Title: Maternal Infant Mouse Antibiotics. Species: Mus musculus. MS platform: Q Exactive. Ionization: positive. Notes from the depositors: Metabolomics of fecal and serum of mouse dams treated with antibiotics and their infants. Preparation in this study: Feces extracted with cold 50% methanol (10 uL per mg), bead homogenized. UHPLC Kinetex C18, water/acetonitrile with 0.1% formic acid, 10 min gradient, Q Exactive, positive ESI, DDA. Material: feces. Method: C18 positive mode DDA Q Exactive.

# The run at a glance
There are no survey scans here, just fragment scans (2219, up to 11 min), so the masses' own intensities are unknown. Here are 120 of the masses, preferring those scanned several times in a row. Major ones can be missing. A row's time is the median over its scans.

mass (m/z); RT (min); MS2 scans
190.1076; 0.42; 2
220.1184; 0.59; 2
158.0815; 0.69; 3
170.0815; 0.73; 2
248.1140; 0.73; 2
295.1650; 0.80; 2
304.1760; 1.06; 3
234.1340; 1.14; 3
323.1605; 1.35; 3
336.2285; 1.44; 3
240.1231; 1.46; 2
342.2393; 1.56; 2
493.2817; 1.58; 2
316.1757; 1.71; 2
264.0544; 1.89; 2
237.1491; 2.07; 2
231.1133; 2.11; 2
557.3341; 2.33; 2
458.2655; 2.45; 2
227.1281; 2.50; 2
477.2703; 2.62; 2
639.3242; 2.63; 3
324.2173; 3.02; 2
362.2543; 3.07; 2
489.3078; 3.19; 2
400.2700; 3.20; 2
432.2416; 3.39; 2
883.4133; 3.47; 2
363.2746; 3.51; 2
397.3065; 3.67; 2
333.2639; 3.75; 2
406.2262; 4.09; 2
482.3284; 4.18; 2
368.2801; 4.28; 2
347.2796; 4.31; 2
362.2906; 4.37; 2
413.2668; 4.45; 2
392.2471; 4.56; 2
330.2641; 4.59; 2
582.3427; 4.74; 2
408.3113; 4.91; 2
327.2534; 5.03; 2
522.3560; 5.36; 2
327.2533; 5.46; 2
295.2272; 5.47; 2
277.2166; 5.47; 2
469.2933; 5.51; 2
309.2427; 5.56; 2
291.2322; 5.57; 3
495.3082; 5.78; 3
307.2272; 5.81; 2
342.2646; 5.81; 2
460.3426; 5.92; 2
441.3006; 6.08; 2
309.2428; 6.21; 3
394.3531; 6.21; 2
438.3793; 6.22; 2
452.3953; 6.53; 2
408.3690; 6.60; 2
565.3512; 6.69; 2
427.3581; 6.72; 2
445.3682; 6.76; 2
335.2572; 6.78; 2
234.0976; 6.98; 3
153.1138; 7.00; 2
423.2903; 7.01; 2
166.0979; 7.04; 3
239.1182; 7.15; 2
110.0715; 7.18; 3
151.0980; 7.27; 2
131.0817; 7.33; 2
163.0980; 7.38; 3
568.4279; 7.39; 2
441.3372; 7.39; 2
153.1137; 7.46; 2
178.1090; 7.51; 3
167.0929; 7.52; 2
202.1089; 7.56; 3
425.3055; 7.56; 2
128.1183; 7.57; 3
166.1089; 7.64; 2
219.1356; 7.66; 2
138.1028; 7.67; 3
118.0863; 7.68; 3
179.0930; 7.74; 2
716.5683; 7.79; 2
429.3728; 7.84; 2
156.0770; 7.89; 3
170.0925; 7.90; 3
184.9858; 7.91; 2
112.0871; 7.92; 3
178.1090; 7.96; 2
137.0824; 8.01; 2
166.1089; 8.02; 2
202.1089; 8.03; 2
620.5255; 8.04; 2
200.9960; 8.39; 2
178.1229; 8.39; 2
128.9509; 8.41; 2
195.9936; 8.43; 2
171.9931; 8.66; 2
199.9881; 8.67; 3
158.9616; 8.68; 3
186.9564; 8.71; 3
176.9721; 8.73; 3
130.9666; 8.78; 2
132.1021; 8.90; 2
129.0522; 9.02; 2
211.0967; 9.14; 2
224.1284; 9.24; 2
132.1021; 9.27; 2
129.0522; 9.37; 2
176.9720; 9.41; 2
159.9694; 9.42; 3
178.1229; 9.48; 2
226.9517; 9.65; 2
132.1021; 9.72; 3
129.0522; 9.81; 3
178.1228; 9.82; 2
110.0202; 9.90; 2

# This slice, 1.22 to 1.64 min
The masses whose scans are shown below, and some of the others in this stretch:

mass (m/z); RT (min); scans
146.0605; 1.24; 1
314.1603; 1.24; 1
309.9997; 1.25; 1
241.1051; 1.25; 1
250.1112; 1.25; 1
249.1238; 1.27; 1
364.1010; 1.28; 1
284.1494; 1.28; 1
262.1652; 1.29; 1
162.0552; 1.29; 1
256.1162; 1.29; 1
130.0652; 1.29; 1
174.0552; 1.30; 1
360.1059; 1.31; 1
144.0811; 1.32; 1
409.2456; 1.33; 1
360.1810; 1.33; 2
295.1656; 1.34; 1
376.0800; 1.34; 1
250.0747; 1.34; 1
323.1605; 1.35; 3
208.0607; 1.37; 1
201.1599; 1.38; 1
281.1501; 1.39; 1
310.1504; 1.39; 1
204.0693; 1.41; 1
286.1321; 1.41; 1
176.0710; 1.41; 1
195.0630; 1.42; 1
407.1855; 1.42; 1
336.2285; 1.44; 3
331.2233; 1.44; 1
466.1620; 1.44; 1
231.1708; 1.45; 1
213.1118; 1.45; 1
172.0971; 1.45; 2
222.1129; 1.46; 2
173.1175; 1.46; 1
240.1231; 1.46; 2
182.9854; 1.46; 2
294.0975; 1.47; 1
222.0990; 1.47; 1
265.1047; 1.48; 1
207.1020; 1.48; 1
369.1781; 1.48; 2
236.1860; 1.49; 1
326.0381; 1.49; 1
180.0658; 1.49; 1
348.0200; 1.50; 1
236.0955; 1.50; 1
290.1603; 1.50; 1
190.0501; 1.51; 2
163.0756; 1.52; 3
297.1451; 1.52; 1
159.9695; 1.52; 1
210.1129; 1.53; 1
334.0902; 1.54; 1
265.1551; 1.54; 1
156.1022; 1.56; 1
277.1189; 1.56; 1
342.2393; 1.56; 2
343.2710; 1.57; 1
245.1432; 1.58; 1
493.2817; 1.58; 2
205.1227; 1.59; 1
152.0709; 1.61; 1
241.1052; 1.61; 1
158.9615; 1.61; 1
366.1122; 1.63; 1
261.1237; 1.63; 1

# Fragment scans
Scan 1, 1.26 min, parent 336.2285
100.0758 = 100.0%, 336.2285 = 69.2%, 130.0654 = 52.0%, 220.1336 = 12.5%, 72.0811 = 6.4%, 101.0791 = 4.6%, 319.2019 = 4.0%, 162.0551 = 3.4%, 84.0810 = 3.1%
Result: Best ion formula, uncertain: C18H30N3O3+. (p = 0.72).
Peaks: 72.0811 = C4H10N+; 100.0758 = C5H10NO+; 130.0654 = C9H8N+; 220.1336 = C13H18NO2+ (loss of C5H12N2O); 336.2285 = C18H30N3O3+ precursor

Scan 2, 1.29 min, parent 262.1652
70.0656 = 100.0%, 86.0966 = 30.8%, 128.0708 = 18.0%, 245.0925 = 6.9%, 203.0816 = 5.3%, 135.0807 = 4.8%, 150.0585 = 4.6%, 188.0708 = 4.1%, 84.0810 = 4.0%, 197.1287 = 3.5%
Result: C12H24NO5+; most likely C12H23NO5 as [M+H]+. No structure assigned. (p = 0.88). Class: Carboxylic acids and derivatives. A better scan would help confirm this.
Candidates for C12H23NO5 [M+H]+, with the chance of each: CC(C)CC(NC(=O)C(O)C(C)(C)CO)C(=O)O 11%; CCC(C)C(NC(=O)C(O)C(C)(C)CO)C(=O)O (in silico) 4%; something else 85%
Peaks: 70.0656 = C4H8N+ (loss of C8H16O5); 86.0966 = C5H12N+ (loss of C7H12O5); 128.0708 = C6H10NO2+ (loss of C6H14O3); 135.0807 = C9H11O+

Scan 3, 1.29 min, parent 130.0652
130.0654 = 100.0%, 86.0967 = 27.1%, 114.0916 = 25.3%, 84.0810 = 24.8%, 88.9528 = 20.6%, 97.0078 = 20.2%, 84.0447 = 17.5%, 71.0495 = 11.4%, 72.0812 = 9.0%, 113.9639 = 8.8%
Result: Best ion formula, uncertain: C9H8N+. Possibly formed in the source. Some main peaks are unassigned, so the spectrum may be mixed.

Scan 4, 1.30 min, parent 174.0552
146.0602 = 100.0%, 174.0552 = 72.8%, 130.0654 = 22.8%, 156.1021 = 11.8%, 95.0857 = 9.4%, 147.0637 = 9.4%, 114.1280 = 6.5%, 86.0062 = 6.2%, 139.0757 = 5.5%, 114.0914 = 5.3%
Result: C10H8NO2+; most likely C10H7NO2 as [M+H]+. No structure assigned. A better scan would help confirm this. (p = 0.82).
Candidates for C10H7NO2 [M+H]+, with the chance of each: 2-quinolinecarboxylic acid, O=C(O)c1ccc2ccccc2n1 17%; something else 83%
Peaks: 130.0654 = C9H8N+ (loss of CO2); 146.0602 = C9H8NO+ (loss of CO); 174.0552 = C10H8NO2+ precursor

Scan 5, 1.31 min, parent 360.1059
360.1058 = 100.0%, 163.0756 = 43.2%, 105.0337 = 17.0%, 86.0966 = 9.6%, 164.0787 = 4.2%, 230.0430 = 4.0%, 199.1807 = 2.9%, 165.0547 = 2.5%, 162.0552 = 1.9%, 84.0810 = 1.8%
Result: C16H19NNaO7+; most likely C16H19NO7 as [M+Na]+. No structure assigned. This ion alone may not settle the call. (p = 0.85).
Peaks: 84.0810 = C5H10N+; 86.0966 = C5H12N+; 105.0337 = C7H5O+; 162.0552 = C9H8NO2+ (loss of C7H11NaO5); 163.0756 = C10H11O2+ (loss of C6H8NNaO5); 165.0547 = C9H9O3+ (loss of C7H10NNaO4); 230.0430 = C10H9NNaO4+ (loss of C6H10O3); 360.1058 = C16H19NNaO7+ precursor

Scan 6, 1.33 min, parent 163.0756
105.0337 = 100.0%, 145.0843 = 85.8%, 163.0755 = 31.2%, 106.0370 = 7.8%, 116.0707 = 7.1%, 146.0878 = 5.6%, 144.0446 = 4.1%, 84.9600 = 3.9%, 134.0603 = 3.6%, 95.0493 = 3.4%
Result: Best ion formula, uncertain: C10H11O2+. Possibly formed in the source. (p = 0.87).
Peaks: 105.0337 = C7H5O+ (loss of C3H6O); 163.0755 = C10H11O2+ precursor

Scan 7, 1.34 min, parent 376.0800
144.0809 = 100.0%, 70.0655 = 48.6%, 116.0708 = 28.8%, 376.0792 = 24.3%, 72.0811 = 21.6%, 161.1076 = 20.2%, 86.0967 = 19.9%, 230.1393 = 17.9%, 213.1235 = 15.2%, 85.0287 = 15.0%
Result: Appears at about the same time as scan 5, and the two masses fit one molecule, C16H19NO7, as [M+Na]+ there and [M+K]+ here. So this ion is probably C16H19KNO7+.
Peaks: 70.0655 = C4H8N+; 72.0811 = C4H10N+; 85.0287 = C4H5O2+; 86.0967 = C5H12N+; 116.0708 = C5H10NO2+; 144.0809 = C10H10N+; 376.0792 = C16H19KNO7+ precursor

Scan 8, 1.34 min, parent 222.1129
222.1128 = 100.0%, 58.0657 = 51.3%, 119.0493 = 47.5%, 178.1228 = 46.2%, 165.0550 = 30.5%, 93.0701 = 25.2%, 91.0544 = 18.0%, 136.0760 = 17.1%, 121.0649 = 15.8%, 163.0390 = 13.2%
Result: Composition C12H16NO3+; not identified further. (p = 1.00).
Candidates for C12H16NO3 [M]+, with the chance of each: C[N+](C)(C)CC(=O)c1ccc(C(=O)O)cc1 (in silico) 13%; something else 87%
Peaks: 58.0657 = C3H8N+ (loss of C9H8O3); 91.0544 = C7H7+ (loss of C5H9NO3); 93.0701 = C7H9+ (loss of C5H7NO3); 119.0493 = C8H7O+ (loss of C4H9NO2); 121.0649 = C8H9O+ (loss of C4H7NO2); 136.0760 = C8H10NO+ (loss of C4H6O2); 163.0390 = C9H7O3+ (loss of C3H9N); 165.0550 = C9H9O3+ (loss of C3H7N); 178.1228 = C11H16NO+ (loss of CO2); 222.1128 = C12H16NO3+ precursor

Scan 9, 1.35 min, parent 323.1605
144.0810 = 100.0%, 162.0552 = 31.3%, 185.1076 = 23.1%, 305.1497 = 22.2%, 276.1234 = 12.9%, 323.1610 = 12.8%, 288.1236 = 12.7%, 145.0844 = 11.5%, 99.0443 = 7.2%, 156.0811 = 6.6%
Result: C16H23N2O5+; most likely C16H22N2O5 as [M+H]+. No structure assigned. (p = 0.97).
Peaks: 99.0443 = C5H7O2+; 144.0810 = C10H10N+ (loss of C6H13NO5); 156.0811 = C11H10N+ (loss of C5H13NO5); 162.0552 = C9H8NO2+ (loss of C7H15NO3); 185.1076 = C12H13N2+ (loss of C4H10O5); 276.1234 = C15H18NO4+ (loss of CH5NO); 288.1236 = C16H18NO4+ (loss of H2O + NH3); 305.1497 = C16H21N2O4+ (loss of H2O); 323.1610 = C16H23N2O5+ precursor

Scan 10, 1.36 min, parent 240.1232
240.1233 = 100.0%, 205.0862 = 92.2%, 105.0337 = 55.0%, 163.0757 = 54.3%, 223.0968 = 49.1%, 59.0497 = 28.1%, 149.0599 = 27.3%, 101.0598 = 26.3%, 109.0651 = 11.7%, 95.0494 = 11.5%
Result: C12H18NO4+; most likely C12H14O4 as [M+NH4]+. No structure assigned. (p = 0.82).
Peaks: 59.0497 = C3H7O+ (loss of C9H11NO3); 95.0494 = C6H7O+ (loss of C6H11NO3); 101.0598 = C5H9O2+ (loss of C7H9NO2); 105.0337 = C7H5O+ (loss of C5H13NO3); 109.0651 = C7H9O+ (loss of C5H9NO3); 149.0599 = C9H9O2+ (loss of C3H9NO2); 163.0757 = C10H11O2+ (loss of C2H7NO2); 205.0862 = C12H13O3+ (loss of H2O + NH3); 223.0968 = C12H15O4+ (loss of NH3); 240.1233 = C12H18NO4+ precursor

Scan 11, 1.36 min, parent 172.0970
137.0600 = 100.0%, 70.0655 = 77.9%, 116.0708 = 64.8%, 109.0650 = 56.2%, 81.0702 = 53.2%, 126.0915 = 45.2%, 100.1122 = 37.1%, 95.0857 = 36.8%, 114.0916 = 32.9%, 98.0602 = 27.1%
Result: Composition C8H14NO3+; not identified further. (p = 1.00).
Peaks: 81.0702 = C6H9+ (loss of C2H5NO3); 95.0857 = C7H11+ (loss of CH3NO3); 109.0650 = C7H9O+ (loss of CH5NO2); 137.0600 = C8H9O2+ (loss of H2O + NH3)

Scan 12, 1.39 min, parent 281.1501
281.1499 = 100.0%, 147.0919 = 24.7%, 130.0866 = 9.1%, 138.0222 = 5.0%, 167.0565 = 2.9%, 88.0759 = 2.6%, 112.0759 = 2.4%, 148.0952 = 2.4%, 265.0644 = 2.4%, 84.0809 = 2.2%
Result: Tentatively COc1cc(C=CC(=O)NCC(O)CCN)ccc1O or a related isomer (C14H20N2O4, [M+H]+). A better scan would help confirm this. (p = 0.51).
Candidates for C14H20N2O4 [M+H]+, with the chance of each: COc1cc(C=CC(=O)NCC(O)CCN)ccc1O 33%; COc1cc(C=CC(O)=NCCC(O)CN)ccc1O 9%; something else 58%
Peaks: 84.0809 = C5H10N+ (loss of C9H11NO4); 88.0759 = C4H10NO+ (loss of C10H11NO3); 112.0759 = C6H10NO+ (loss of C8H11NO3); 130.0866 = C6H12NO2+ (loss of C8H9NO2); 147.0919 = C9H11N2+ (loss of C5H10O4); 281.1499 = C14H21N2O4+ precursor

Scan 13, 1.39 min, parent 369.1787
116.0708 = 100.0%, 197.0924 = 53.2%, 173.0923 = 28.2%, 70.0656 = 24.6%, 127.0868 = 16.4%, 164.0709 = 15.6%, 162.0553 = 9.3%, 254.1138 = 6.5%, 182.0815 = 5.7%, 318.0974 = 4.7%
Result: Best ion formula, uncertain: C16H25N4O6+. (p = 0.62).
Peaks: 70.0656 = C4H8N+; 116.0708 = C5H10NO2+; 127.0868 = C6H11N2O+; 162.0553 = C9H8NO2+; 164.0709 = C9H10NO2+; 173.0923 = C7H13N2O3+ (loss of C9H12N2O3); 182.0815 = C9H12NO3+ (loss of C7H13N3O3); 197.0924 = C9H13N2O3+ (loss of C7H12N2O3); 254.1138 = C11H16N3O4+ (loss of C5H9NO2)

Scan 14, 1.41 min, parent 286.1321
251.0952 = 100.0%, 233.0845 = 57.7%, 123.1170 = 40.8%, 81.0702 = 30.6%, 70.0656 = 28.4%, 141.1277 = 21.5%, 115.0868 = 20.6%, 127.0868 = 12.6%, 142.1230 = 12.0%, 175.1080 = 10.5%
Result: Best ion formula, uncertain: C10H24NO6S+. (p = 0.70).
Peaks: 81.0702 = C6H9+; 123.1170 = C9H15+; 141.1277 = C9H17O+; 233.0845 = C10H17O4S+ (loss of 2 H2O + NH3); 251.0952 = C10H19O5S+ (loss of H2O + NH3)

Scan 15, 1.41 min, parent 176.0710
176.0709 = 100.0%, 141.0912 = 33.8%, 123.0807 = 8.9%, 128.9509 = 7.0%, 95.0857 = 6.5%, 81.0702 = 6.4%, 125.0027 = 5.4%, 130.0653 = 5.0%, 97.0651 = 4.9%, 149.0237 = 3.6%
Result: Best ion formula, uncertain: C10H10NO2+.

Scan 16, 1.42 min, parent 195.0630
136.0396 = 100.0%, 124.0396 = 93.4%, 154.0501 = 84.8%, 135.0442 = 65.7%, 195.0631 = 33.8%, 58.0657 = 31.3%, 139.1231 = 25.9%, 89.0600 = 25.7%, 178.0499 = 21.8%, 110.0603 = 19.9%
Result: Best ion formula, uncertain: C8H12NaO4+. A better scan would help confirm this. Some main peaks are unassigned, so the spectrum may be mixed.

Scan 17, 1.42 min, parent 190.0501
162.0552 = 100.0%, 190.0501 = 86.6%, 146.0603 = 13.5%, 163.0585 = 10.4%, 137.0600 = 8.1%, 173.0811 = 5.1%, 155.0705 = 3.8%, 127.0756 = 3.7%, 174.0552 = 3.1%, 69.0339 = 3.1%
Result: Likely Kynurenic acid, O=C(O)c1cc(=O)c2ccccc2[nH]1 (C10H7NO3, [M+H]+). (p = 0.76).
Candidates for C10H7NO3 [M+H]+, with the chance of each: Kynurenic acid, O=C(O)c1cc(=O)c2ccccc2[nH]1 76%; something else 24%
Peaks: 146.0603 = C9H8NO+ (loss of CO2); 162.0552 = C9H8NO2+ (loss of CO); 190.0501 = C10H8NO3+ precursor

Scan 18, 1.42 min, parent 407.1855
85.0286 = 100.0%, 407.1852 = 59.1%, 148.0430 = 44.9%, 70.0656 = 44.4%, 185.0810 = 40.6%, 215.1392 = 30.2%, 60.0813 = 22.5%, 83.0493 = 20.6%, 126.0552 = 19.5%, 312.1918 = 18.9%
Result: Low-mass fragments fit 126.0552 C6H8NO2+, 85.0286 C4H5O2+, 83.0493 C5H7O+, 70.0656 C4H8N+, 60.0813 C3H10N+. Candidate ion formulas, none certain: C17H31N2O7S+, score 0.14. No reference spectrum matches.

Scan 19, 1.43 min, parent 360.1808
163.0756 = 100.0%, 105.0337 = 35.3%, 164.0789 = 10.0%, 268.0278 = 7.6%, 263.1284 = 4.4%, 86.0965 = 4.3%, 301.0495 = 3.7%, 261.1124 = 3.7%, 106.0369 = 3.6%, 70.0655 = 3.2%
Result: [M+NH4]+ of C20H22O5; best candidate, uncertain: Di(propylene glycol) dibenzoate, CC(COCC(C)OC(=O)c1ccccc1)OC(=O)c1ccccc1. (p = 0.61). Class: Benzene and substituted derivatives.
Candidates for C20H22O5 [M+NH4]+, with the chance of each: Di(propylene glycol) dibenzoate, CC(COCC(C)OC(=O)c1ccccc1)OC(=O)c1ccccc1 61%; 2-(2-benzoyloxypropoxy)propyl benzoate, CC(COC(=O)c1ccccc1)OCC(C)OC(=O)c1ccccc1 14%; 2-(1-benzoyloxypropan-2-yloxy)propyl benzoate, CC(COC(=O)c1ccccc1)OC(C)COC(=O)c1ccccc1 6%; 3-(3-benzoyloxypropoxy)propyl benzoate, O=C(OCCCOCCCOC(=O)c1ccccc1)c1ccccc1 4%; something else 15%
Peaks: 105.0337 = C7H5O+; 163.0756 = C10H11O2+ (loss of C10H15NO3); 263.1284 = C15H19O4+ (loss of C5H7NO)

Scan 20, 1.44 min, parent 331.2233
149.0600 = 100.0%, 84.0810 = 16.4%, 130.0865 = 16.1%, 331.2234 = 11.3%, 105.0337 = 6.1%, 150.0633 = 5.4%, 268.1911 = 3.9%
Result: Best ion formula, uncertain: C16H31N2O5+. The call may need more than this one scan. (p = 0.63).
Candidates for C16H30N2O5 [M+H]+, with the chance of each: NC(CCCCNC(=O)CCCCCCCCC(=O)O)C(=O)O (in silico) 6%; NCCCCC(NC(=O)CCCCCCCCC(=O)O)C(=O)O (in silico) 4%; something else 90%
Peaks: 84.0810 = C5H10N+; 105.0337 = C7H5O+; 130.0865 = C6H12NO2+; 149.0600 = C9H9O2+; 331.2234 = C16H31N2O5+ precursor

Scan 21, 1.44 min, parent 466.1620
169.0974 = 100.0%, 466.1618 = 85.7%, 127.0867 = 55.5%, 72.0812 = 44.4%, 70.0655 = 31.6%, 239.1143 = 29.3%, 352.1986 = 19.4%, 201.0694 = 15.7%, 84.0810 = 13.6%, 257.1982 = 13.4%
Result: Low-mass fragments fit 169.0974 C8H13N2O2+, 127.0867 C6H11N2O+, 84.0810 C5H10N+, 72.0812 C4H10N+, 70.0655 C4H8N+. No confident formula. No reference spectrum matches.

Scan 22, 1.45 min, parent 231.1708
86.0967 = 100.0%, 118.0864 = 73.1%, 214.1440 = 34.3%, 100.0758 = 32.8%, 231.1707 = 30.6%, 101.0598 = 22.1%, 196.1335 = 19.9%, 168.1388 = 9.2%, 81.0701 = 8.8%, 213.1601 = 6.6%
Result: C11H23N2O3+; most likely C11H22N2O3 as [M+H]+. No structure assigned. (p = 0.97).
Peaks: 81.0701 = C6H9+ (loss of C5H14N2O3); 86.0967 = C5H12N+ (loss of C6H11NO3); 100.0758 = C5H10NO+ (loss of C6H13NO2); 101.0598 = C5H9O2+ (loss of C6H14N2O); 118.0864 = C5H12NO2+ (loss of C6H11NO); 168.1388 = C10H18NO+ (loss of CH5NO2); 196.1335 = C11H18NO2+ (loss of H2O + NH3); 213.1601 = C11H21N2O2+ (loss of H2O); 214.1440 = C11H20NO3+ (loss of NH3); 231.1707 = C11H23N2O3+ precursor

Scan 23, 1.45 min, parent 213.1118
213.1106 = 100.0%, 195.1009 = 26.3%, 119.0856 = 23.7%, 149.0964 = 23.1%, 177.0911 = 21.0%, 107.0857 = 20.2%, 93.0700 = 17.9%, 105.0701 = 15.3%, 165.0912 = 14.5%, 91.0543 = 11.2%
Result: Losses from the precursor: H2O to 195.1009, 2 H2O to 177.0911, CH2O2 + H2O to 149.0964. Low-mass fragments fit 165.0912 C10H13O2+, 149.0964 C10H13O+, 119.0856 C9H11+, 107.0857 C8H11+, 105.0701 C8H9+, 93.0700 C7H9+, 91.0543 C7H7+. No confident formula. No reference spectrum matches.

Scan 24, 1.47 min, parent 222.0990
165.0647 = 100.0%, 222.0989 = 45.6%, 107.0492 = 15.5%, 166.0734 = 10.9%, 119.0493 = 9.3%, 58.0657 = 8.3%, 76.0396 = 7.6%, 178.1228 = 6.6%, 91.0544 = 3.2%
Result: Composition C9H12N5O2+; not identified further. (p = 0.95).
Peaks: 58.0657 = C3H8N+ (loss of C6H4N4O2); 76.0396 = C2H6NO2+ (loss of C7H6N4); 165.0647 = C6H7N5O+•; 166.0734 = C6H8N5O+ (loss of C3H4O); 222.0989 = C9H12N5O2+ precursor

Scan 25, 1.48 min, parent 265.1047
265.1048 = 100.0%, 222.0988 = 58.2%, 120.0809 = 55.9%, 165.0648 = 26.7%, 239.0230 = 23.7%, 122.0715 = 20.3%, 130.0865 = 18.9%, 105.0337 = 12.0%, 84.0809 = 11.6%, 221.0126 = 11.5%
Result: Losses from the precursor: HNCO to 222.0988. Candidate ion formulas, none certain: C10H13N6O3+, score 0.89. Top candidate: [M+H]+ of C10H12N6O3. If C10H13N6O3+: fragment formulas: 222.0988 C9H12N5O2+, 122.0715 C6H8N3+, 84.0809 C5H10N+. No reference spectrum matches.

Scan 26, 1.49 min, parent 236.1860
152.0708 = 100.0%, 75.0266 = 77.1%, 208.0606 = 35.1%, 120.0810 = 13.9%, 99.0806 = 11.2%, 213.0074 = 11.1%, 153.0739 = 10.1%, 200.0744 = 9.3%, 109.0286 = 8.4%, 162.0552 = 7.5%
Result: No confident formula. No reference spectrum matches.

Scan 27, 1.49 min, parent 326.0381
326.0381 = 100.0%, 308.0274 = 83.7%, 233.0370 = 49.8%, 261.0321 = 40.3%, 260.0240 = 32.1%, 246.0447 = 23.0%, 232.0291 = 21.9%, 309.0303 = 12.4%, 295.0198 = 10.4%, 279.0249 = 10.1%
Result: Likely Urothion, CSc1c(C(O)CO)sc2nc3nc(N)[nH]c(=O)c3nc12 (C11H11N5O3S2, [M+H]+). (p = 0.77).
Candidates for C11H11N5O3S2 [M+H]+, with the chance of each: Urothion, CSc1c(C(O)CO)sc2nc3nc(N)[nH]c(=O)c3nc12 77%; something else 23%
Peaks: 232.0291 = C9H6N5OS+ (loss of C2H6O2S); 233.0370 = C9H7N5OS+•; 246.0447 = C10H8N5OS+ (loss of CH4O2S); 260.0240 = C10H6N5O2S+; 261.0321 = C10H7N5O2S+•; 279.0249 = C10H9N5OS2+•; 295.0198 = C10H9N5O2S2+•; 308.0274 = C11H10N5O2S2+ (loss of H2O); 326.0381 = C11H12N5O3S2+ precursor

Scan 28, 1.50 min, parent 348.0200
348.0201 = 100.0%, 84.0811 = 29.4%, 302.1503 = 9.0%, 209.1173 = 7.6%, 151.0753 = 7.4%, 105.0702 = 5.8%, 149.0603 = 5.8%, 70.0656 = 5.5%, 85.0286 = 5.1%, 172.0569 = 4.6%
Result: Comes out with scan 27, and the two masses fit one molecule, C11H11N5O3S2, as [M+H]+ there and [M+Na]+ here. So this ion is probably C11H11N5NaO3S2+.

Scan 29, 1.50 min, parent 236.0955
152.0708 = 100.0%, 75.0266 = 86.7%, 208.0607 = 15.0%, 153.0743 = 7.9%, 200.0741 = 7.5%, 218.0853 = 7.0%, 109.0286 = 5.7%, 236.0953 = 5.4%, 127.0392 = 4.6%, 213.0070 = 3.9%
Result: C9H18NO4S+; most likely C9H17NO4S as [M+H]+. No structure assigned. (p = 0.96).
Candidates for C9H17NO4S [M+H]+, with the chance of each: CSCCNC(=O)CC(C)(O)CC(=O)O (in silico) 12%; something else 88%
Peaks: 75.0266 = C3H7S+ (loss of C6H11NO4); 109.0286 = C6H5O2+; 127.0392 = C6H7O3+; 152.0708 = C8H10NO2+; 200.0741 = C9H14NO2S+ (loss of 2 H2O); 218.0853 = C9H16NO3S+ (loss of H2O); 236.0953 = C9H18NO4S+ precursor

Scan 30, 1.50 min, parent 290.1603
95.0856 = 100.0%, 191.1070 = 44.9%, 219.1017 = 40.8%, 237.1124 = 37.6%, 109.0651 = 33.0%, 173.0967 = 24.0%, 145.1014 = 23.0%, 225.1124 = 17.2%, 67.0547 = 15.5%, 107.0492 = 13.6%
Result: C13H24NO6+; most likely C13H20O6 as [M+NH4]+. No structure assigned. (p = 0.97).
Peaks: 67.0547 = C5H7+; 95.0856 = C7H11+ (loss of C6H13NO6); 107.0492 = C7H7O+; 109.0651 = C7H9O+ (loss of C6H15NO5); 145.1014 = C11H13+; 173.0967 = C12H13O+; 191.1070 = C12H15O2+; 219.1017 = C13H15O3+; 225.1124 = C12H17O4+; 237.1124 = C13H17O4+ (loss of 2 H2O + NH3)

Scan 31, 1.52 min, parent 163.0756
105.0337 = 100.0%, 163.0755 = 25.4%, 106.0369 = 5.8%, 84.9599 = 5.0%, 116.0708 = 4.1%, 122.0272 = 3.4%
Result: Composition C10H11O2+; not identified further. Possibly formed in the source. (p = 1.00).
Peaks: 105.0337 = C7H5O+ (loss of C3H6O); 163.0755 = C10H11O2+ precursor

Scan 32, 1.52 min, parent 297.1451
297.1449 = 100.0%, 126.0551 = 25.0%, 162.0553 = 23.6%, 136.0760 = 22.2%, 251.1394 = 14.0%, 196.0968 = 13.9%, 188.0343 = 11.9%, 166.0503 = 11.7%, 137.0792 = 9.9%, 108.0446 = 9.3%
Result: Best ion formula, uncertain: C14H21N2O5+. (p = 0.55).
Peaks: 108.0446 = C6H6NO+ (loss of C8H15NO4); 126.0551 = C6H8NO2+ (loss of C8H13NO3); 136.0760 = C8H10NO+ (loss of C6H11NO4); 162.0553 = C9H8NO2+ (loss of C5H13NO3); 166.0503 = C8H8NO3+ (loss of C6H13NO2); 196.0968 = C10H14NO3+ (loss of C4H7NO2); 251.1394 = C13H19N2O3+ (loss of CH2O2); 297.1449 = C14H21N2O5+ precursor

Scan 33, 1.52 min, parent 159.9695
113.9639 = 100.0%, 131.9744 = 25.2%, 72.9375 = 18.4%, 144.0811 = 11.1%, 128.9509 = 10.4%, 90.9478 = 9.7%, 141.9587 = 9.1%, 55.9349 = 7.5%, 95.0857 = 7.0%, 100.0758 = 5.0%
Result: Reads as inorganic or metal-containing ion. (p = 0.80)

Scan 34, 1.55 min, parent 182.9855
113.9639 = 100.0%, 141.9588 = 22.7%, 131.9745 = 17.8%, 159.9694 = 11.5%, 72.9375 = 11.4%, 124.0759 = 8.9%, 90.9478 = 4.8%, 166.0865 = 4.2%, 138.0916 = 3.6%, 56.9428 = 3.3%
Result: Reads as inorganic or metal-containing ion. (p = 0.80)

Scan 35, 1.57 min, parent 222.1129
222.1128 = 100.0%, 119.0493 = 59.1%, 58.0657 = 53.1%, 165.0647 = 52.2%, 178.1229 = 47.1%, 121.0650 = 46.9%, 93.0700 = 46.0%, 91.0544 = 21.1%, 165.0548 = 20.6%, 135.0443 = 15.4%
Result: Best ion formula, uncertain: C12H16NO3+. (p = 0.84).
Peaks: 58.0657 = C3H8N+ (loss of C9H8O3); 91.0544 = C7H7+ (loss of C5H9NO3); 93.0700 = C7H9+ (loss of C5H7NO3); 119.0493 = C8H7O+ (loss of C4H9NO2); 121.0650 = C8H9O+ (loss of C4H7NO2); 135.0443 = C8H7O2+ (loss of C4H9NO); 165.0548 = C9H9O3+ (loss of C3H7N); 178.1229 = C11H16NO+ (loss of CO2); 222.1128 = C12H16NO3+ precursor

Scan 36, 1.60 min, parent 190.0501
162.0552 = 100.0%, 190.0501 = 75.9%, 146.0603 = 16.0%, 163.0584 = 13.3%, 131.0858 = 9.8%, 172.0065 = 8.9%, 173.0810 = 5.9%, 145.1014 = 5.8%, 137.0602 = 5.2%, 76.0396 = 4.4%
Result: C10H8NO3+; most likely C10H7NO3 as [M+H]+. No structure assigned. (p = 0.94).
Candidates for C10H7NO3 [M+H]+, with the chance of each: Kynurenic acid, O=C(O)c1cc(=O)c2ccccc2[nH]1 36%; 8-hydroxy-2-quinolinecarboxylic acid, O=C(O)c1ccc2cccc(O)c2n1 16%; 3-Hydroxyquinoline-2-carboxylic acid, O=C(O)c1nc2ccccc2cc1O 6%; something else 42%
Peaks: 146.0603 = C9H8NO+ (loss of CO2); 162.0552 = C9H8NO2+ (loss of CO); 190.0501 = C10H8NO3+ precursor

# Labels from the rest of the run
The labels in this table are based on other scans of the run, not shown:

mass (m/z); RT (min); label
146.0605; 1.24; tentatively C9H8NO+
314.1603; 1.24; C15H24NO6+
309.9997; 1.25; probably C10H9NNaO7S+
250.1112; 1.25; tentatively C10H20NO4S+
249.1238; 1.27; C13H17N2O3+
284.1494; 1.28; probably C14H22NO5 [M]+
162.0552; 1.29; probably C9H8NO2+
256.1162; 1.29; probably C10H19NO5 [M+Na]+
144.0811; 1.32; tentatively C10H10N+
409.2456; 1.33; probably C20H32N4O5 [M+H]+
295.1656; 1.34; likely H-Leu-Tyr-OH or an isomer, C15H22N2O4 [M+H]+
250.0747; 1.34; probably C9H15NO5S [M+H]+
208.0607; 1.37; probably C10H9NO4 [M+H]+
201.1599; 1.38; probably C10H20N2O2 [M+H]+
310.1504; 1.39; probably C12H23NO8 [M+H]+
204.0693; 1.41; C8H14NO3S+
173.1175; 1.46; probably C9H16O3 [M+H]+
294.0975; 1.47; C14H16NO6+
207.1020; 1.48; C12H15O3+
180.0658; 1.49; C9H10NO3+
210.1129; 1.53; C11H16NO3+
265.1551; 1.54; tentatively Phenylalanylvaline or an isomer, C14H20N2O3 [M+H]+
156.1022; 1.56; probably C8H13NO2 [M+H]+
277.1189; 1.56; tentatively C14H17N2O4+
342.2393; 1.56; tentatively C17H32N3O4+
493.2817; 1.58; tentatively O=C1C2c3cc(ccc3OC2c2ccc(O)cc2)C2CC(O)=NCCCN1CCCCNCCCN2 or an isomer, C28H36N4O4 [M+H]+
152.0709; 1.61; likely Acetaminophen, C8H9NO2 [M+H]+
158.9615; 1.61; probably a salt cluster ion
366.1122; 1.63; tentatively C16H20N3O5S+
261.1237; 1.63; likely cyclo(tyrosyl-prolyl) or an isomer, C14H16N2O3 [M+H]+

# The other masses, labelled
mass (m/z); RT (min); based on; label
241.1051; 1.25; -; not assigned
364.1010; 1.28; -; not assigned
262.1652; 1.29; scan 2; probably C12H23NO5 [M+H]+
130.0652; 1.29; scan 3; tentatively C9H8N+ (the spectrum may be mixed)
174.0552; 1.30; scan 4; probably C10H7NO2 [M+H]+
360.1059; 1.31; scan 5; probably C16H19NO7 [M+Na]+
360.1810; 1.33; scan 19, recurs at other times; tentatively Di(propylene glycol) dibenzoate, C20H22O5 [M+NH4]+, usually a lab contaminant (perhaps background, or a peak's tail)
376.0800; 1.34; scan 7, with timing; probably [M+K]+ of the molecule that gives 360.1059 (C16H19NO7)
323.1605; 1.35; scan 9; probably C16H22N2O5 [M+H]+
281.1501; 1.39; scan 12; tentatively COc1cc(C=CC(=O)NCC(O)CCN)ccc1O or an isomer, C14H20N2O4 [M+H]+
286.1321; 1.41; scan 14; tentatively C10H24NO6S+
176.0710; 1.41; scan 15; tentatively C10H10NO2+
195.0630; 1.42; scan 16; tentatively C8H12NaO4+ (the spectrum may be mixed)
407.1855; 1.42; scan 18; not assigned
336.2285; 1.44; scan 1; tentatively C18H30N3O3+
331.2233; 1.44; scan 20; tentatively C16H31N2O5+
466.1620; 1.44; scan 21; not assigned
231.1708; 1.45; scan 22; probably C11H22N2O3 [M+H]+
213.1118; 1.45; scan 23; not assigned
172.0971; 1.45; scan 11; C8H14NO3+
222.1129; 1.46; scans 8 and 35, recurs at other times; C12H16NO3+ (perhaps background, or a peak's tail)
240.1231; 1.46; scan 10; probably C12H14O4 [M+NH4]+
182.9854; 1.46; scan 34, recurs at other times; probably an inorganic or metal-containing ion (perhaps background, or a peak's tail)
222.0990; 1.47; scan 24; C9H12N5O2+
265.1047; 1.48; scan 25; not assigned
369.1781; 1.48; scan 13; tentatively C16H25N4O6+
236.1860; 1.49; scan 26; not assigned
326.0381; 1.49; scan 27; likely Urothion, C11H11N5O3S2 [M+H]+
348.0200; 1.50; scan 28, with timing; probably [M+Na]+ of the molecule that gives 326.0381 (likely Urothion)
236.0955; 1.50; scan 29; probably C9H17NO4S [M+H]+
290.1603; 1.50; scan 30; probably C13H20O6 [M+NH4]+
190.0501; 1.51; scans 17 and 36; likely Kynurenic acid, C10H7NO3 [M+H]+
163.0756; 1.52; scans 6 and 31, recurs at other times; tentatively C10H11O2+ (perhaps background, or a peak's tail)
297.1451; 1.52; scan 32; tentatively C14H21N2O5+
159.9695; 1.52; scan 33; probably an inorganic or metal-containing ion
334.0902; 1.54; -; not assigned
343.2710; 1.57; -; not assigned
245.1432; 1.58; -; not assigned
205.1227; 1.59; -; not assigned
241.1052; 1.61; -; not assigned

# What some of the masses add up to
- At 1.31 min, 2 masses probably come from one molecule, C16H19NO7: 360.1059 [M+Na]+ and 376.0800 [M+K]+.
- At 1.49 min, 2 masses probably come from one molecule, likely Urothion (C11H11N5O3S2): 326.0381 [M+H]+ and 348.0200 [M+Na]+.